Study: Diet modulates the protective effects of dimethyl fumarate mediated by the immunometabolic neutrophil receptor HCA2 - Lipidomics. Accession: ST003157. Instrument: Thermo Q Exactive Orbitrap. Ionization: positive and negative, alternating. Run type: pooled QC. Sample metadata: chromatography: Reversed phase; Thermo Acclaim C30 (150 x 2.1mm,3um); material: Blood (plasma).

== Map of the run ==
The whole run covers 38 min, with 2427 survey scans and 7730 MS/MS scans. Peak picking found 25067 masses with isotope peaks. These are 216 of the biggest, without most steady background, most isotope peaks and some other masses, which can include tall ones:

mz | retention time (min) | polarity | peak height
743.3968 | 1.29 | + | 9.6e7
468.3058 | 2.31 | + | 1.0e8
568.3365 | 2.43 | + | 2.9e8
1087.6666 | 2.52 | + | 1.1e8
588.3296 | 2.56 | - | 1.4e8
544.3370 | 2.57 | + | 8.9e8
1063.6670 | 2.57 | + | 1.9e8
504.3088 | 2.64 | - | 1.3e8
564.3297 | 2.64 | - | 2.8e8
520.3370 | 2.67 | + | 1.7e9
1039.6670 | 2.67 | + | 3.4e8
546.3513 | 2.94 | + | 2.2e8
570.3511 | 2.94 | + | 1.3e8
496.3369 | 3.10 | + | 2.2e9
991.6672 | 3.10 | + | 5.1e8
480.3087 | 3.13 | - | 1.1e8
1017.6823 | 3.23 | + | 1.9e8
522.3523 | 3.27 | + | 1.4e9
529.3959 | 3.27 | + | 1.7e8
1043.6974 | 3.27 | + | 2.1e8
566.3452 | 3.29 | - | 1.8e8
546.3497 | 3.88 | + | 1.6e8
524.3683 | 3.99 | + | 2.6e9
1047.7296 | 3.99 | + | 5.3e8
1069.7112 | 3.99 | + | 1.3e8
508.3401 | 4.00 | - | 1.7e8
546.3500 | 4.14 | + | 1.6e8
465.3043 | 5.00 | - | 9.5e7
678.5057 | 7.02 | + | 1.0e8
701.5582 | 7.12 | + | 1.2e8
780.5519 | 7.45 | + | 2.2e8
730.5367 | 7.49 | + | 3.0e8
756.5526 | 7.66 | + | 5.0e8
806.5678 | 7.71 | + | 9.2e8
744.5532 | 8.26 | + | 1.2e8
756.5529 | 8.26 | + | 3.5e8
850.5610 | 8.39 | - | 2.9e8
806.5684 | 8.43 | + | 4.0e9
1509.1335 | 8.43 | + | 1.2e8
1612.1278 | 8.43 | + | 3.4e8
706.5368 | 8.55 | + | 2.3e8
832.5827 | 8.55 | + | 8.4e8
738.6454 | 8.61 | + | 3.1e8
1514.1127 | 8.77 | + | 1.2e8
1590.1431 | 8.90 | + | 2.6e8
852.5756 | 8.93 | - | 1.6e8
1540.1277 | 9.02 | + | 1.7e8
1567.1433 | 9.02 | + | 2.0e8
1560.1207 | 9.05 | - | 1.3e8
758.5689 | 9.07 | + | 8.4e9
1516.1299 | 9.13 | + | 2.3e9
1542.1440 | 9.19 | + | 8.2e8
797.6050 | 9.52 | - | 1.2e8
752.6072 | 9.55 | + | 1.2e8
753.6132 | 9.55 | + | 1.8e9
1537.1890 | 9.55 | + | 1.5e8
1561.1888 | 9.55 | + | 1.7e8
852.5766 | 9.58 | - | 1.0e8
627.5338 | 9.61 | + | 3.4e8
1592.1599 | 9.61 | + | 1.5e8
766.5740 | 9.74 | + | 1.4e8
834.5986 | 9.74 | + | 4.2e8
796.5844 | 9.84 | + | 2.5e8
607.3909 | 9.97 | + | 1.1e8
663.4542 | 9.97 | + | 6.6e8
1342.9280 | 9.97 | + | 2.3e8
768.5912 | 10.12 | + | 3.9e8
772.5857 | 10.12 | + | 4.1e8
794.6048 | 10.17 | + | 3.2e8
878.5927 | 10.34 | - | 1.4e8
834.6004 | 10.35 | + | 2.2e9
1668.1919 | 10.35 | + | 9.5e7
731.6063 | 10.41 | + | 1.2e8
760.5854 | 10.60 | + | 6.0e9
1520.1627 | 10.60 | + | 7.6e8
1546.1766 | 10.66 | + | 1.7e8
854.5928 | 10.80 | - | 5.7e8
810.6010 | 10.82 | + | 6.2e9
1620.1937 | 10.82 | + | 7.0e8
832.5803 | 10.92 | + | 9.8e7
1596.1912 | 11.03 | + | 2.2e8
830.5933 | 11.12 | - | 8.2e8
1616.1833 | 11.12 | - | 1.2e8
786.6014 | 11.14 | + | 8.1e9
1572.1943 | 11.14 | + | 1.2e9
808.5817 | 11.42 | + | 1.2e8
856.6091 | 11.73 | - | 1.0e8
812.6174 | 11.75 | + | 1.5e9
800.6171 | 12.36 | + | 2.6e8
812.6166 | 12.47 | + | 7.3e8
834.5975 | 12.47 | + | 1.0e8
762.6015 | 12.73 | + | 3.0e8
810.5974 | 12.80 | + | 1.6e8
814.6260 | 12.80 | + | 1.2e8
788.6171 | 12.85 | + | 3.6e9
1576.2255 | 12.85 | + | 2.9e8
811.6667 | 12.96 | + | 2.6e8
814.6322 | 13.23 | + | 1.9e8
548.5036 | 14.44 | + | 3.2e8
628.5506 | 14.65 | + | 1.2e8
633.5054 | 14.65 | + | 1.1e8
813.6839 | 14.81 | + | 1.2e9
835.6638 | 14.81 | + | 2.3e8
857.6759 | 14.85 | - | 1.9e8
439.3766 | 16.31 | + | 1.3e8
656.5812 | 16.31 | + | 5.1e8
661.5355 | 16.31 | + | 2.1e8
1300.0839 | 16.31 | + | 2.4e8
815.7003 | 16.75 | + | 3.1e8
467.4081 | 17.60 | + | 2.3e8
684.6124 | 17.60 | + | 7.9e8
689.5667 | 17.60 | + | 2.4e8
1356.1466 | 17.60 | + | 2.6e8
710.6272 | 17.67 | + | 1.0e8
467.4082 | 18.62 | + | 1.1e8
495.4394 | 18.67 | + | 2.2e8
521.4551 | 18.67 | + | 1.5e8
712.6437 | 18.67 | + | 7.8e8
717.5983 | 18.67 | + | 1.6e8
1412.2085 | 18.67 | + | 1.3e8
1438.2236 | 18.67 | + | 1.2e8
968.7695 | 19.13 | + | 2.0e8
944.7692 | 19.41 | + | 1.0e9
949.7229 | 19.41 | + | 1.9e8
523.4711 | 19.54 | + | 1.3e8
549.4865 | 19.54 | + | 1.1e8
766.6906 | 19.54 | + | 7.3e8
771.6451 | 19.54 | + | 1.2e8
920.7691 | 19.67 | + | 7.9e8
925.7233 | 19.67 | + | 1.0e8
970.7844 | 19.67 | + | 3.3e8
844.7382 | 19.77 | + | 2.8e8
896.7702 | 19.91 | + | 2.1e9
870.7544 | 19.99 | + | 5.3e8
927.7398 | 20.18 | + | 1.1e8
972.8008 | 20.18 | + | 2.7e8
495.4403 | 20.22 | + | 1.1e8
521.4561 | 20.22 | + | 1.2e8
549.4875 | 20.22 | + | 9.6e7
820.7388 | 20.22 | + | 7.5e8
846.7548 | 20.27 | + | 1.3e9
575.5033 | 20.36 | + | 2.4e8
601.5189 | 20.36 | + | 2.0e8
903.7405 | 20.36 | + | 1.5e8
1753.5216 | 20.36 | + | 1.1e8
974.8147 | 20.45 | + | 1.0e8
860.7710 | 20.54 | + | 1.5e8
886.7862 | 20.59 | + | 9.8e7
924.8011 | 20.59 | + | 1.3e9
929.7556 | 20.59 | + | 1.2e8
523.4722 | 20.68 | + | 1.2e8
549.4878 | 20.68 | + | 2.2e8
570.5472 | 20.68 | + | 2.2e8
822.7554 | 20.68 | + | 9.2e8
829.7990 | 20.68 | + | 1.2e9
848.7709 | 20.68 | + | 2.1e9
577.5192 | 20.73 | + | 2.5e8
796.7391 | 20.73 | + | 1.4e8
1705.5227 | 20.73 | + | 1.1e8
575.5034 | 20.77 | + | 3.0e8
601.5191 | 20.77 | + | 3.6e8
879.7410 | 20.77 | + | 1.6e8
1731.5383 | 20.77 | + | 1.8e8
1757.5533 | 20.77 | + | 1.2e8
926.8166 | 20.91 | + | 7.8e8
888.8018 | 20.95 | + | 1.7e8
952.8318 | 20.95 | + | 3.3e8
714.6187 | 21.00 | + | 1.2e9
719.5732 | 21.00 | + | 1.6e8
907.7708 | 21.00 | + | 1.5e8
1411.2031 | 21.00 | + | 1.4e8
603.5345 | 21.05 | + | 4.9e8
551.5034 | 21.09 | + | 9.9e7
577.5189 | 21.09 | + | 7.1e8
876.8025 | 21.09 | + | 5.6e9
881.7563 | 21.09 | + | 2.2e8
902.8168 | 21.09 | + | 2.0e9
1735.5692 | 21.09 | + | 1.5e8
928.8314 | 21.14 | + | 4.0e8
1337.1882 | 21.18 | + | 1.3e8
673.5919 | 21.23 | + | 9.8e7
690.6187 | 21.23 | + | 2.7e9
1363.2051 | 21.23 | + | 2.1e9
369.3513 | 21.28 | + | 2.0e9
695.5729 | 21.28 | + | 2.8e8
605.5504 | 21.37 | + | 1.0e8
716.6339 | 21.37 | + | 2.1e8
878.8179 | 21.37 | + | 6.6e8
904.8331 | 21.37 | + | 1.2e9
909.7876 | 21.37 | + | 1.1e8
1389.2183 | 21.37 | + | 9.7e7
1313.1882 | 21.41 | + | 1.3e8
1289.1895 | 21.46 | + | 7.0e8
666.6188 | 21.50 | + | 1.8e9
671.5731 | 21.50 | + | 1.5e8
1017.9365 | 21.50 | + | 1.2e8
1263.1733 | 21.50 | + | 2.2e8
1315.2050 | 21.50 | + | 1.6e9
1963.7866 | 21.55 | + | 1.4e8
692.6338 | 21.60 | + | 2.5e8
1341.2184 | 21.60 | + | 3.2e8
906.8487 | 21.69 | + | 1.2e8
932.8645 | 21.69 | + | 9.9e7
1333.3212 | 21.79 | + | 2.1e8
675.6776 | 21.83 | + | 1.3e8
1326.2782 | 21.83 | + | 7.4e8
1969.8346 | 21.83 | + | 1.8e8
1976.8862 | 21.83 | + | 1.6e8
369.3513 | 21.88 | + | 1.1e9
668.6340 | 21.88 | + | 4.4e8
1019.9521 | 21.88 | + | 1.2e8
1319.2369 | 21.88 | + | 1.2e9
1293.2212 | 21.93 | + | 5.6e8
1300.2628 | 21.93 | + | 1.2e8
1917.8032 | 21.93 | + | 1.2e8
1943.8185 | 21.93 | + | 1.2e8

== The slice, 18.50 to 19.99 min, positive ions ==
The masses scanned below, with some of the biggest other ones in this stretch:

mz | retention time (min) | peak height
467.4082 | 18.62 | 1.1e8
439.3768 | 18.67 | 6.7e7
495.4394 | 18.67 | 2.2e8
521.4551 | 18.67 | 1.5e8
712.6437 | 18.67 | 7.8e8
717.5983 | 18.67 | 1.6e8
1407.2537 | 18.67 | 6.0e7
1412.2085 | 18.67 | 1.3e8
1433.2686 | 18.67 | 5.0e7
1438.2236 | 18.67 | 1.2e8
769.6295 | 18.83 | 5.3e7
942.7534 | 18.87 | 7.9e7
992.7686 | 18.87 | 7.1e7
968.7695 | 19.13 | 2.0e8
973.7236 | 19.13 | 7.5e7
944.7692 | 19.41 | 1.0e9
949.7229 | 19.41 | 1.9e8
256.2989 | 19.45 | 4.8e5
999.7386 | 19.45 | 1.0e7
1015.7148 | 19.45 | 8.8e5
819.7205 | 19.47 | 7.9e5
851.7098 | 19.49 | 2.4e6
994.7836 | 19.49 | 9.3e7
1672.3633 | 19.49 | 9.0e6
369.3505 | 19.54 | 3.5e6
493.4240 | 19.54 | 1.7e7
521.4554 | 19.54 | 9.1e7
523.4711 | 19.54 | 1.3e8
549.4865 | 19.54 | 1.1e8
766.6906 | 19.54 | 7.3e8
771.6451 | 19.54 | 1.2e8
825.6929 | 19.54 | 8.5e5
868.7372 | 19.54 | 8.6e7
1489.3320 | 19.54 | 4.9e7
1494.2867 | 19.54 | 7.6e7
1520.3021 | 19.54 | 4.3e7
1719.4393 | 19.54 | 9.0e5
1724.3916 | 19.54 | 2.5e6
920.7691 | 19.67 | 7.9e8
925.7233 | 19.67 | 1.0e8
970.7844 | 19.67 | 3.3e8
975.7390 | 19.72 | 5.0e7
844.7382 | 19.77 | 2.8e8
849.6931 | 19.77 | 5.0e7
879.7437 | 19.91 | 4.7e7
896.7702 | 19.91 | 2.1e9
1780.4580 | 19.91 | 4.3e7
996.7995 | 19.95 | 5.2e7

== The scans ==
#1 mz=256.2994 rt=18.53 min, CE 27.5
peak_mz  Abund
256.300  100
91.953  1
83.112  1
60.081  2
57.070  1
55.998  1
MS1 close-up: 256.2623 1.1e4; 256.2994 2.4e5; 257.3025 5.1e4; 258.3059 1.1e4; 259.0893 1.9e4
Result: Composition C17H38N+; not identified further.

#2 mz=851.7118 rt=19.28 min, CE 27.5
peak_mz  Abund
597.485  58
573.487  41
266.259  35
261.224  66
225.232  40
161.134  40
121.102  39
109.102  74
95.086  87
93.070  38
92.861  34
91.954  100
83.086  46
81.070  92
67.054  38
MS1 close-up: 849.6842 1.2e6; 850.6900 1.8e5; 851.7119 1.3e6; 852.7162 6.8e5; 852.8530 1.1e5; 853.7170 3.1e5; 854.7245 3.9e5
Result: Ion formula probably C55H95O6+. Confidence 0.55.
Fragment ions: 67.054 C5H7+; 81.070 C6H9+; 83.086 C6H11+; 93.070 C7H9+; 95.086 C7H11+; 109.102 C8H13+; 121.102 C9H13+; 161.134 C12H17+; 261.224 C18H29O+; 573.487 C37H65O4+

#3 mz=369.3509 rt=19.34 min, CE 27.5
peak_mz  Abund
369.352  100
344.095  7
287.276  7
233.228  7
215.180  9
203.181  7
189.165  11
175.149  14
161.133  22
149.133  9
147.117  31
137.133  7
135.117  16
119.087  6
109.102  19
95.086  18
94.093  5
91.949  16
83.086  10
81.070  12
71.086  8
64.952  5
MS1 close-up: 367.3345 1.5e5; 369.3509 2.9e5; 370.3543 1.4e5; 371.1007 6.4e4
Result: Composition C27H45+; not identified further. Confidence 1.00. Likely class: Steroids and steroid derivatives.
Fragment ions: 71.086 C5H11+; 81.070 C6H9+; 83.086 C6H11+; 95.086 C7H11+; 109.102 C8H13+; 119.087 C9H11+; 135.117 C10H15+; 137.133 C10H17+; 147.117 C11H15+; 149.133 C11H17+; 161.133 C12H17+; 175.149 C13H19+ (loss of C14H26); 189.165 C14H21+ (loss of C13H24); 203.181 C15H23+ (loss of C12H22); 215.180 C16H23+ (loss of C11H22); 233.228 C17H29+ (loss of C10H16); 287.276 C21H35+ (loss of C6H10); 369.352 C27H45+ (precursor)

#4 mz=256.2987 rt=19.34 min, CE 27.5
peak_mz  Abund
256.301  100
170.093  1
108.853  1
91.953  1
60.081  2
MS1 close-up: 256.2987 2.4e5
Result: Composition C17H38N+; not identified further.

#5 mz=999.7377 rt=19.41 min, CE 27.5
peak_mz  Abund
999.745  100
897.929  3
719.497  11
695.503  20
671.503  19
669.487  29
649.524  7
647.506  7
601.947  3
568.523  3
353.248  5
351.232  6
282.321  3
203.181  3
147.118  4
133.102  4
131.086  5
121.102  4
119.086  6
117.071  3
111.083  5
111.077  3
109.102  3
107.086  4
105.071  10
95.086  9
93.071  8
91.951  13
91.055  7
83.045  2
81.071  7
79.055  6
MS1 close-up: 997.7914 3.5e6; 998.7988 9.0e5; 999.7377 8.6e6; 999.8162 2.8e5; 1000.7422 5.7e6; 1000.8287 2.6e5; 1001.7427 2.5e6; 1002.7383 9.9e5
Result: C65H100NaO6+; most likely C65H100O6 as [M+Na]+. No structure assigned. Confidence 0.88. Likely class: Glycerolipids. This scan alone may not settle the call.
Fragment ions: 79.055 C6H7+; 81.071 C6H9+; 91.055 C7H7+; 93.071 C7H9+; 95.086 C7H11+; 105.071 C8H9+; 107.086 C8H11+; 109.102 C8H13+; 117.071 C9H9+; 119.086 C9H11+; 121.102 C9H13+; 131.086 C10H11+; 133.102 C10H13+; 147.118 C11H15+; 203.181 C15H23+; 999.745 C65H100NaO6+ (precursor)

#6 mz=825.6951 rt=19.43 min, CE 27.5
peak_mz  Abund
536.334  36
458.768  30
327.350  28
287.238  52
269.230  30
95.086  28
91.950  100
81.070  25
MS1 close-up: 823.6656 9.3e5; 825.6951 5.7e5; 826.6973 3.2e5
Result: Ion formula probably C53H93O6+. This scan alone may not settle the call. Some main peaks are unassigned, so the spectrum may be mixed.

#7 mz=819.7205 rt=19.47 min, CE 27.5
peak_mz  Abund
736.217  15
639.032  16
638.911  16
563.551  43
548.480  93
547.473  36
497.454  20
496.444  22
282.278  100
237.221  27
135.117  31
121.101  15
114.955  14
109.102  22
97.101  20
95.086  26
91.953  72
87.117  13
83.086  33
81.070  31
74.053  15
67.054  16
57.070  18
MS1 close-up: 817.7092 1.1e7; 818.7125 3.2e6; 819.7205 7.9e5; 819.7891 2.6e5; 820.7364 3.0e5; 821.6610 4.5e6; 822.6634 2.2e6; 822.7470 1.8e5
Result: Ion formula probably C50H95N2O6+. Another ion of the same compound would help confirm this. Confidence 0.60.
Fragment ions: 57.070 C4H9+; 67.054 C5H7+; 81.070 C6H9+; 83.086 C6H11+; 87.117 C6H15+; 95.086 C7H11+; 97.101 C7H13+; 109.102 C8H13+; 121.101 C9H13+; 135.117 C10H15+; 237.221 C16H29O+; 282.278 C18H36NO+; 497.454 C31H61O4+; 563.551 C36H71N2O2+

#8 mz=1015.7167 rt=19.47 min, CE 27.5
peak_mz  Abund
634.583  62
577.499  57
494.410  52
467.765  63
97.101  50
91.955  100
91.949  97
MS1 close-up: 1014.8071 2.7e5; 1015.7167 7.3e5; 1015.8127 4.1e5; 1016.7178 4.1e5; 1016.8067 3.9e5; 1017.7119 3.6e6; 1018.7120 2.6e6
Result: Appears at about the same time as scan 5, and the two masses fit one molecule, C65H100O6, as [M+Na]+ there and [M+K]+ here. That would make the ion C65H100KO6+.

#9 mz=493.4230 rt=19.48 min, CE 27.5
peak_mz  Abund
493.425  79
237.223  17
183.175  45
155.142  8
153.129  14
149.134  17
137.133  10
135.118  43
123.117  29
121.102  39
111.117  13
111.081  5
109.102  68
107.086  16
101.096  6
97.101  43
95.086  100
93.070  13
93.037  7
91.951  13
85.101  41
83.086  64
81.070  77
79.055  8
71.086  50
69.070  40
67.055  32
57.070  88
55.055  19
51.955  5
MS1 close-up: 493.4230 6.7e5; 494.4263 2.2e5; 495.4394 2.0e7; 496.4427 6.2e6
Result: Ion formula probably C31H57O4+.
Fragment ions: 55.055 C4H7+; 57.070 C4H9+; 67.055 C5H7+; 69.070 C5H9+; 71.086 C5H11+; 79.055 C6H7+; 81.070 C6H9+; 83.086 C6H11+; 85.101 C6H13+; 93.070 C7H9+; 95.086 C7H11+; 97.101 C7H13+; 101.096 C6H13O+; 107.086 C8H11+; 109.102 C8H13+; 111.081 C7H11O+; 111.117 C8H15+; 121.102 C9H13+; 123.117 C9H15+; 135.118 C10H15+; 137.133 C10H17+; 149.134 C11H17+; 153.129 C10H17O+; 183.175 C12H23O+; 237.223 C16H29O+; 493.425 C31H57O4+ (precursor)

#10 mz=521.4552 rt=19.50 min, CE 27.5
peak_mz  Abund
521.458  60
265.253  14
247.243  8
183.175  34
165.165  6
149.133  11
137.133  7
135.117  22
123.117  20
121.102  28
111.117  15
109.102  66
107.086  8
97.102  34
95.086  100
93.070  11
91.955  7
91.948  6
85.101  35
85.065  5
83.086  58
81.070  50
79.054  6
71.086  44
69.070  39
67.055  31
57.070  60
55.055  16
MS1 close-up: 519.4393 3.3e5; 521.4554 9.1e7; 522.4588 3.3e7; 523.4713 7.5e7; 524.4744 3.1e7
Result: C33H61O4+; most likely C33H62O5 as [M+H-H2O]+. No structure assigned. Confidence 0.97. Likely class: Glycerolipids.
Fragment ions: 55.055 C4H7+; 57.070 C4H9+; 67.055 C5H7+; 69.070 C5H9+; 71.086 C5H11+; 79.054 C6H7+; 81.070 C6H9+; 83.086 C6H11+; 85.065 C5H9O+; 85.101 C6H13+; 93.070 C7H9+; 95.086 C7H11+; 97.102 C7H13+; 107.086 C8H11+; 109.102 C8H13+; 111.117 C8H15+; 121.102 C9H13+; 123.117 C9H15+; 135.117 C10H15+; 137.133 C10H17+; 149.133 C11H17+; 165.165 C12H21+; 183.175 C12H23O+; 247.243 C18H31+; 265.253 C18H33O+; 521.458 C33H61O4+ (precursor)

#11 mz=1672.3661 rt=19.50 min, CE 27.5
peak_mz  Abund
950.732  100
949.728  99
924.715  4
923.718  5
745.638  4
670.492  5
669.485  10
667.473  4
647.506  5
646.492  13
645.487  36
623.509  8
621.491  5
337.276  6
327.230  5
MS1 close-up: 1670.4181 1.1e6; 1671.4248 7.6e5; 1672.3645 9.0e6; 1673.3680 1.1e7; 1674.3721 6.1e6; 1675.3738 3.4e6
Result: Ion formula probably C106H184NaO12+. Another ion of the same compound would help confirm this. Some main peaks are unassigned, so the spectrum may be mixed.

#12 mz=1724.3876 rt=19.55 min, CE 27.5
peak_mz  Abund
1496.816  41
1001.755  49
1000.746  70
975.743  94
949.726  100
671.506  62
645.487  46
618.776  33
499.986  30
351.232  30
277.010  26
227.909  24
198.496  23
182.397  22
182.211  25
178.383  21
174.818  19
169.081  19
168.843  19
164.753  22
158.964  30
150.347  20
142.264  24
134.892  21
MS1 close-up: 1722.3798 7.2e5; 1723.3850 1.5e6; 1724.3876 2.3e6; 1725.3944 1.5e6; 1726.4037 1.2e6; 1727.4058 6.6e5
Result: Ion formula probably C110H188NaO12+. Another ion of the same compound would help confirm this. Some main peaks are unassigned, so the spectrum may be mixed.

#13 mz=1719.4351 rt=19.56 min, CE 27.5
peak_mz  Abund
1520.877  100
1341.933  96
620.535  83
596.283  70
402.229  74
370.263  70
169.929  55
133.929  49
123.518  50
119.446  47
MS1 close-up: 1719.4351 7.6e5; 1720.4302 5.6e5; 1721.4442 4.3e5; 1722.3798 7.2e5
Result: Ion formula probably C110H192NO12+. Another ion of the same compound would help confirm this. Some main peaks are unassigned, so the spectrum may be mixed.

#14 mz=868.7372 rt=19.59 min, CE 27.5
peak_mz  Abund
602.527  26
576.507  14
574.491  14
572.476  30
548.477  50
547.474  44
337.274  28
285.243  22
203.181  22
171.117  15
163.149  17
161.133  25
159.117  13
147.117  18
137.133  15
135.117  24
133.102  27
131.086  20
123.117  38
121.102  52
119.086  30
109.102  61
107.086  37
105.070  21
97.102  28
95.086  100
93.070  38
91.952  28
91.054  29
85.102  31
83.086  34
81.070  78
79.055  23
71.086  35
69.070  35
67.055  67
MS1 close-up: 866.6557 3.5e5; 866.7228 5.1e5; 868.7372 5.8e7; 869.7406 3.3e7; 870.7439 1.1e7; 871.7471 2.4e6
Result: C55H98NO6+; most likely C55H94O6 as [M+NH4]+. No structure assigned. Confidence 0.96. Likely class: Glycerolipids.
Fragment ions: 67.055 C5H7+; 69.070 C5H9+; 71.086 C5H11+; 79.055 C6H7+; 81.070 C6H9+; 83.086 C6H11+; 85.102 C6H13+; 91.054 C7H7+; 93.070 C7H9+; 95.086 C7H11+; 97.102 C7H13+; 105.070 C8H9+; 107.086 C8H11+; 109.102 C8H13+; 119.086 C9H11+; 121.102 C9H13+; 123.117 C9H15+; 131.086 C10H11+; 133.102 C10H13+; 135.117 C10H15+; 137.133 C10H17+; 147.117 C11H15+; 159.117 C12H15+; 161.133 C12H17+; 163.149 C12H19+; 171.117 C13H15+; 203.181 C15H23+; 285.243 C17H33O3+; 337.274 C21H37O3+; 547.474 C35H63O4+

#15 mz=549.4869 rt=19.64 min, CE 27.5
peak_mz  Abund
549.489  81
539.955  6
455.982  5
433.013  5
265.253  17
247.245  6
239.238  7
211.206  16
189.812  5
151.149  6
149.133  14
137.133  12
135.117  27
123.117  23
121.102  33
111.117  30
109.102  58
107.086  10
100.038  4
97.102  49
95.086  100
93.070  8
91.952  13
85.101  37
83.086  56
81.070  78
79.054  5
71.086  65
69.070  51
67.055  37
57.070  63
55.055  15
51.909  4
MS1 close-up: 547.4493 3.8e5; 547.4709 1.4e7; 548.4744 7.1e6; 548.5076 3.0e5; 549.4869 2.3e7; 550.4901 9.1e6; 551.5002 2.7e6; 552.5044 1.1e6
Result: C35H65O4+; most likely C35H66O5 as [M+H-H2O]+. No structure assigned. Confidence 0.96. Likely class: Glycerolipids.
Fragment ions: 55.055 C4H7+; 57.070 C4H9+; 67.055 C5H7+; 69.070 C5H9+; 71.086 C5H11+; 79.054 C6H7+; 81.070 C6H9+; 83.086 C6H11+; 85.101 C6H13+; 93.070 C7H9+; 95.086 C7H11+; 97.102 C7H13+; 107.086 C8H11+; 109.102 C8H13+; 111.117 C8H15+; 121.102 C9H13+; 123.117 C9H15+; 135.117 C10H15+; 137.133 C10H17+; 149.133 C11H17+; 151.149 C11H19+; 211.206 C14H27O+; 239.238 C16H31O+; 247.245 C18H31+; 265.253 C18H33O+; 549.489 C35H65O4+ (precursor)

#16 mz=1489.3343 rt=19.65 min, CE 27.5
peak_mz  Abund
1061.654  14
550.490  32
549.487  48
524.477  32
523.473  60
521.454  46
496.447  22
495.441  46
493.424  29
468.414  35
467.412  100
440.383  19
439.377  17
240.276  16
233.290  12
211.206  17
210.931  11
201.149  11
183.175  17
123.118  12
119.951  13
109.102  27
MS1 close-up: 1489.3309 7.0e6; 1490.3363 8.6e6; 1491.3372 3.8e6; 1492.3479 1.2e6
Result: Fragments with one fitting formula: 123.118 C9H15+, 109.102 C8H13+. No formula scored well. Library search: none.

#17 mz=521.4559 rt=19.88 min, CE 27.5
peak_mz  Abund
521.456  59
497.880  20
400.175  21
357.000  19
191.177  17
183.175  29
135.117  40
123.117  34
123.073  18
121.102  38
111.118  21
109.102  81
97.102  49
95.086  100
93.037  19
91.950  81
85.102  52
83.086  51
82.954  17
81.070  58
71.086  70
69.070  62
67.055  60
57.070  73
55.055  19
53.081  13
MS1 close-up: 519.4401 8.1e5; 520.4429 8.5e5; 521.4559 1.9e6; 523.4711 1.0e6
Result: Composition C33H61O4+; not identified further. Confidence 1.00. Likely class: Glycerolipids.
Fragment ions: 55.055 C4H7+; 57.070 C4H9+; 67.055 C5H7+; 69.070 C5H9+; 71.086 C5H11+; 81.070 C6H9+; 83.086 C6H11+; 85.102 C6H13+; 95.086 C7H11+; 97.102 C7H13+; 109.102 C8H13+; 111.118 C8H15+; 121.102 C9H13+; 123.117 C9H15+; 135.117 C10H15+; 183.175 C12H23O+; 521.456 C33H61O4+ (precursor)

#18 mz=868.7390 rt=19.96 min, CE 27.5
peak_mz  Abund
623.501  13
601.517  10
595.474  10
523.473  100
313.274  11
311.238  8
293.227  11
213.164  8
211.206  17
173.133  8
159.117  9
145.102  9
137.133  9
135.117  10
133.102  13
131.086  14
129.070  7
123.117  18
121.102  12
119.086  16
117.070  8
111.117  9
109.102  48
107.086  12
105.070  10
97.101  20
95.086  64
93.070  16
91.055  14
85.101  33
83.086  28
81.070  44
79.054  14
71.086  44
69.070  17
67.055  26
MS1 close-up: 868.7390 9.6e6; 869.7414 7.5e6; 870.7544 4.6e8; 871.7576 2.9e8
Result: triacylglycerol; TG 52:6; C55H94O6; [M+NH4]+. Only the total of carbons and double bonds is known.
Fragment ions: 67.055 C5H7+; 69.070 C5H9+; 71.086 C5H11+; 79.054 C6H7+; 81.070 C6H9+; 83.086 C6H11+; 85.101 C6H13+; 91.055 C7H7+; 93.070 C7H9+; 95.086 C7H11+; 97.101 C7H13+; 105.070 C8H9+; 107.086 C8H11+; 109.102 C8H13+; 111.117 C8H15+; 117.070 C9H9+; 119.086 C9H11+; 121.102 C9H13+; 123.117 C9H15+; 129.070 C10H9+; 131.086 C10H11+; 133.102 C10H13+; 135.117 C10H15+; 137.133 C10H17+; 145.102 C11H13+; 159.117 C12H15+; 173.133 C13H17+; 211.206 C14H27O+; 213.164 C16H21+; 293.227 C22H29+; 311.238 C22H31O+; 313.274 C19H37O3+; 523.473 C33H63O4+; 595.474 C39H63O4+; 601.517 C39H69O4+; 623.501 C41H67O4+

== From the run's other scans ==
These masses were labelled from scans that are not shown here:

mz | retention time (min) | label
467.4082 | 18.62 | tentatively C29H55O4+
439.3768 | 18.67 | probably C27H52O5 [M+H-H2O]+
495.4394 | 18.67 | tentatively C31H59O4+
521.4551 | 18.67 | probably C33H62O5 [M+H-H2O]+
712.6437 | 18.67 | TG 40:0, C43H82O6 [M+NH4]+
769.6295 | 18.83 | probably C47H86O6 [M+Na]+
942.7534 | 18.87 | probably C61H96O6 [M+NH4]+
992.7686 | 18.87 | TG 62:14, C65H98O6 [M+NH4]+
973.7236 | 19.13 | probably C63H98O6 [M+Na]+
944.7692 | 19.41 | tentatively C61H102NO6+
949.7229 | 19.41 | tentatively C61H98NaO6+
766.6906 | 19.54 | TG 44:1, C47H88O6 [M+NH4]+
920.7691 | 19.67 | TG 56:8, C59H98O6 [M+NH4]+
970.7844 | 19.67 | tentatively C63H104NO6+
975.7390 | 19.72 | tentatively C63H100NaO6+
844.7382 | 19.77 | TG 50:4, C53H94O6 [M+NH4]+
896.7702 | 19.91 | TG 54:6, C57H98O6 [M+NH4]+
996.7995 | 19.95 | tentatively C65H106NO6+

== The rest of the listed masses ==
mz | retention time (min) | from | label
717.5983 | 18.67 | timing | probably [M+Na]+ of the molecule that gives 712.6437 (TG 40:0)
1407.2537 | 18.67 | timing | probably [2M+NH4]+ of the molecule that gives 712.6437 (TG 40:0)
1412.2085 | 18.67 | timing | probably [2M+Na]+ of the molecule that gives 712.6437 (TG 40:0)
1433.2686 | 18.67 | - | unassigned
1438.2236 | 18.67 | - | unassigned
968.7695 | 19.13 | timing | probably [M+NH4]+ of the molecule that gives 973.7236 (C63H98O6)
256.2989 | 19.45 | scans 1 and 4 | probably C17H38N+
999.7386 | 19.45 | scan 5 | probably C65H100O6 [M+Na]+
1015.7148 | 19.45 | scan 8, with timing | probably [M+K]+ of the molecule that gives 999.7386 (C65H100O6)
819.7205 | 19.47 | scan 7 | tentatively C50H95N2O6+
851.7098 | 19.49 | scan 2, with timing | probably [M+H]+ of the molecule that gives 868.7372 (TG 52:6)
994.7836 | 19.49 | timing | probably [M+NH4]+ of the molecule that gives 999.7386 (C65H100O6)
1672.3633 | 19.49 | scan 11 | tentatively C106H184NaO12+ (the spectrum may be mixed)
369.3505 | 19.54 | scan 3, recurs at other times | C27H45+ (perhaps background, or a peak's tail)
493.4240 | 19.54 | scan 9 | tentatively C31H57O4+
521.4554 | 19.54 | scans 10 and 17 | probably C33H62O5 [M+H-H2O]+
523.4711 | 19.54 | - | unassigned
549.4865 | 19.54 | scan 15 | probably C35H66O5 [M+H-H2O]+
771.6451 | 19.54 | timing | probably [M+Na]+ of the molecule that gives 766.6906 (TG 44:1)
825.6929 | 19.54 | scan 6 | tentatively C53H93O6+ (the spectrum may be mixed)
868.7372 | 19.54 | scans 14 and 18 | TG 52:6, C55H94O6 [M+NH4]+
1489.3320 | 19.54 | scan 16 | unassigned
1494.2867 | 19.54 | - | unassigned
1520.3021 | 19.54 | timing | probably [2M+Na]+ of the molecule that gives 766.6906 (TG 44:1)
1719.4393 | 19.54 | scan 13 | tentatively C110H192NO12+ (the spectrum may be mixed)
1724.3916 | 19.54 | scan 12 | tentatively C110H188NaO12+ (the spectrum may be mixed)
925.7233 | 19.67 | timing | probably [M+Na]+ of the molecule that gives 920.7691 (TG 56:8)
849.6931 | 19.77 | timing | probably [M+Na]+ of the molecule that gives 844.7382 (TG 50:4)
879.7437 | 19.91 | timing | probably [M+H]+ of the molecule that gives 896.7702 (TG 54:6)
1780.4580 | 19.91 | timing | probably [2M+Na]+ of the molecule that gives 896.7702 (TG 54:6)

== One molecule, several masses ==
- At 18.67 min, 4 masses probably come from one molecule, TG 40:0 (C43H82O6): 712.6437 [M+NH4]+, 717.5983 [M+Na]+, 1412.2085 [2M+Na]+ and 1407.2537 [2M+NH4]+.
- At 19.13 min, 2 masses probably come from one molecule, C63H98O6: 973.7236 [M+Na]+ and 968.7695 [M+NH4]+.
- At 19.45 min, 3 masses probably come from one molecule, C65H100O6: 999.7386 [M+Na]+, 994.7836 [M+NH4]+ and 1015.7148 [M+K]+.
- At 19.54 min, 2 masses probably come from one molecule, TG 52:6 (C55H94O6): 868.7372 [M+NH4]+ and 851.7098 [M+H]+.
- At 19.54 min, 3 masses probably come from one molecule, TG 44:1 (C47H88O6): 766.6906 [M+NH4]+, 771.6451 [M+Na]+ and 1520.3021 [2M+Na]+.
- At 19.67 min, 2 masses probably come from one molecule, TG 56:8 (C59H98O6): 920.7691 [M+NH4]+ and 925.7233 [M+Na]+.
- At 19.77 min, 2 masses probably come from one molecule, TG 50:4 (C53H94O6): 844.7382 [M+NH4]+ and 849.6931 [M+Na]+.
- At 19.91 min, 3 masses probably come from one molecule, TG 54:6 (C57H98O6): 896.7702 [M+NH4]+, 879.7437 [M+H]+ and 1780.4580 [2M+Na]+.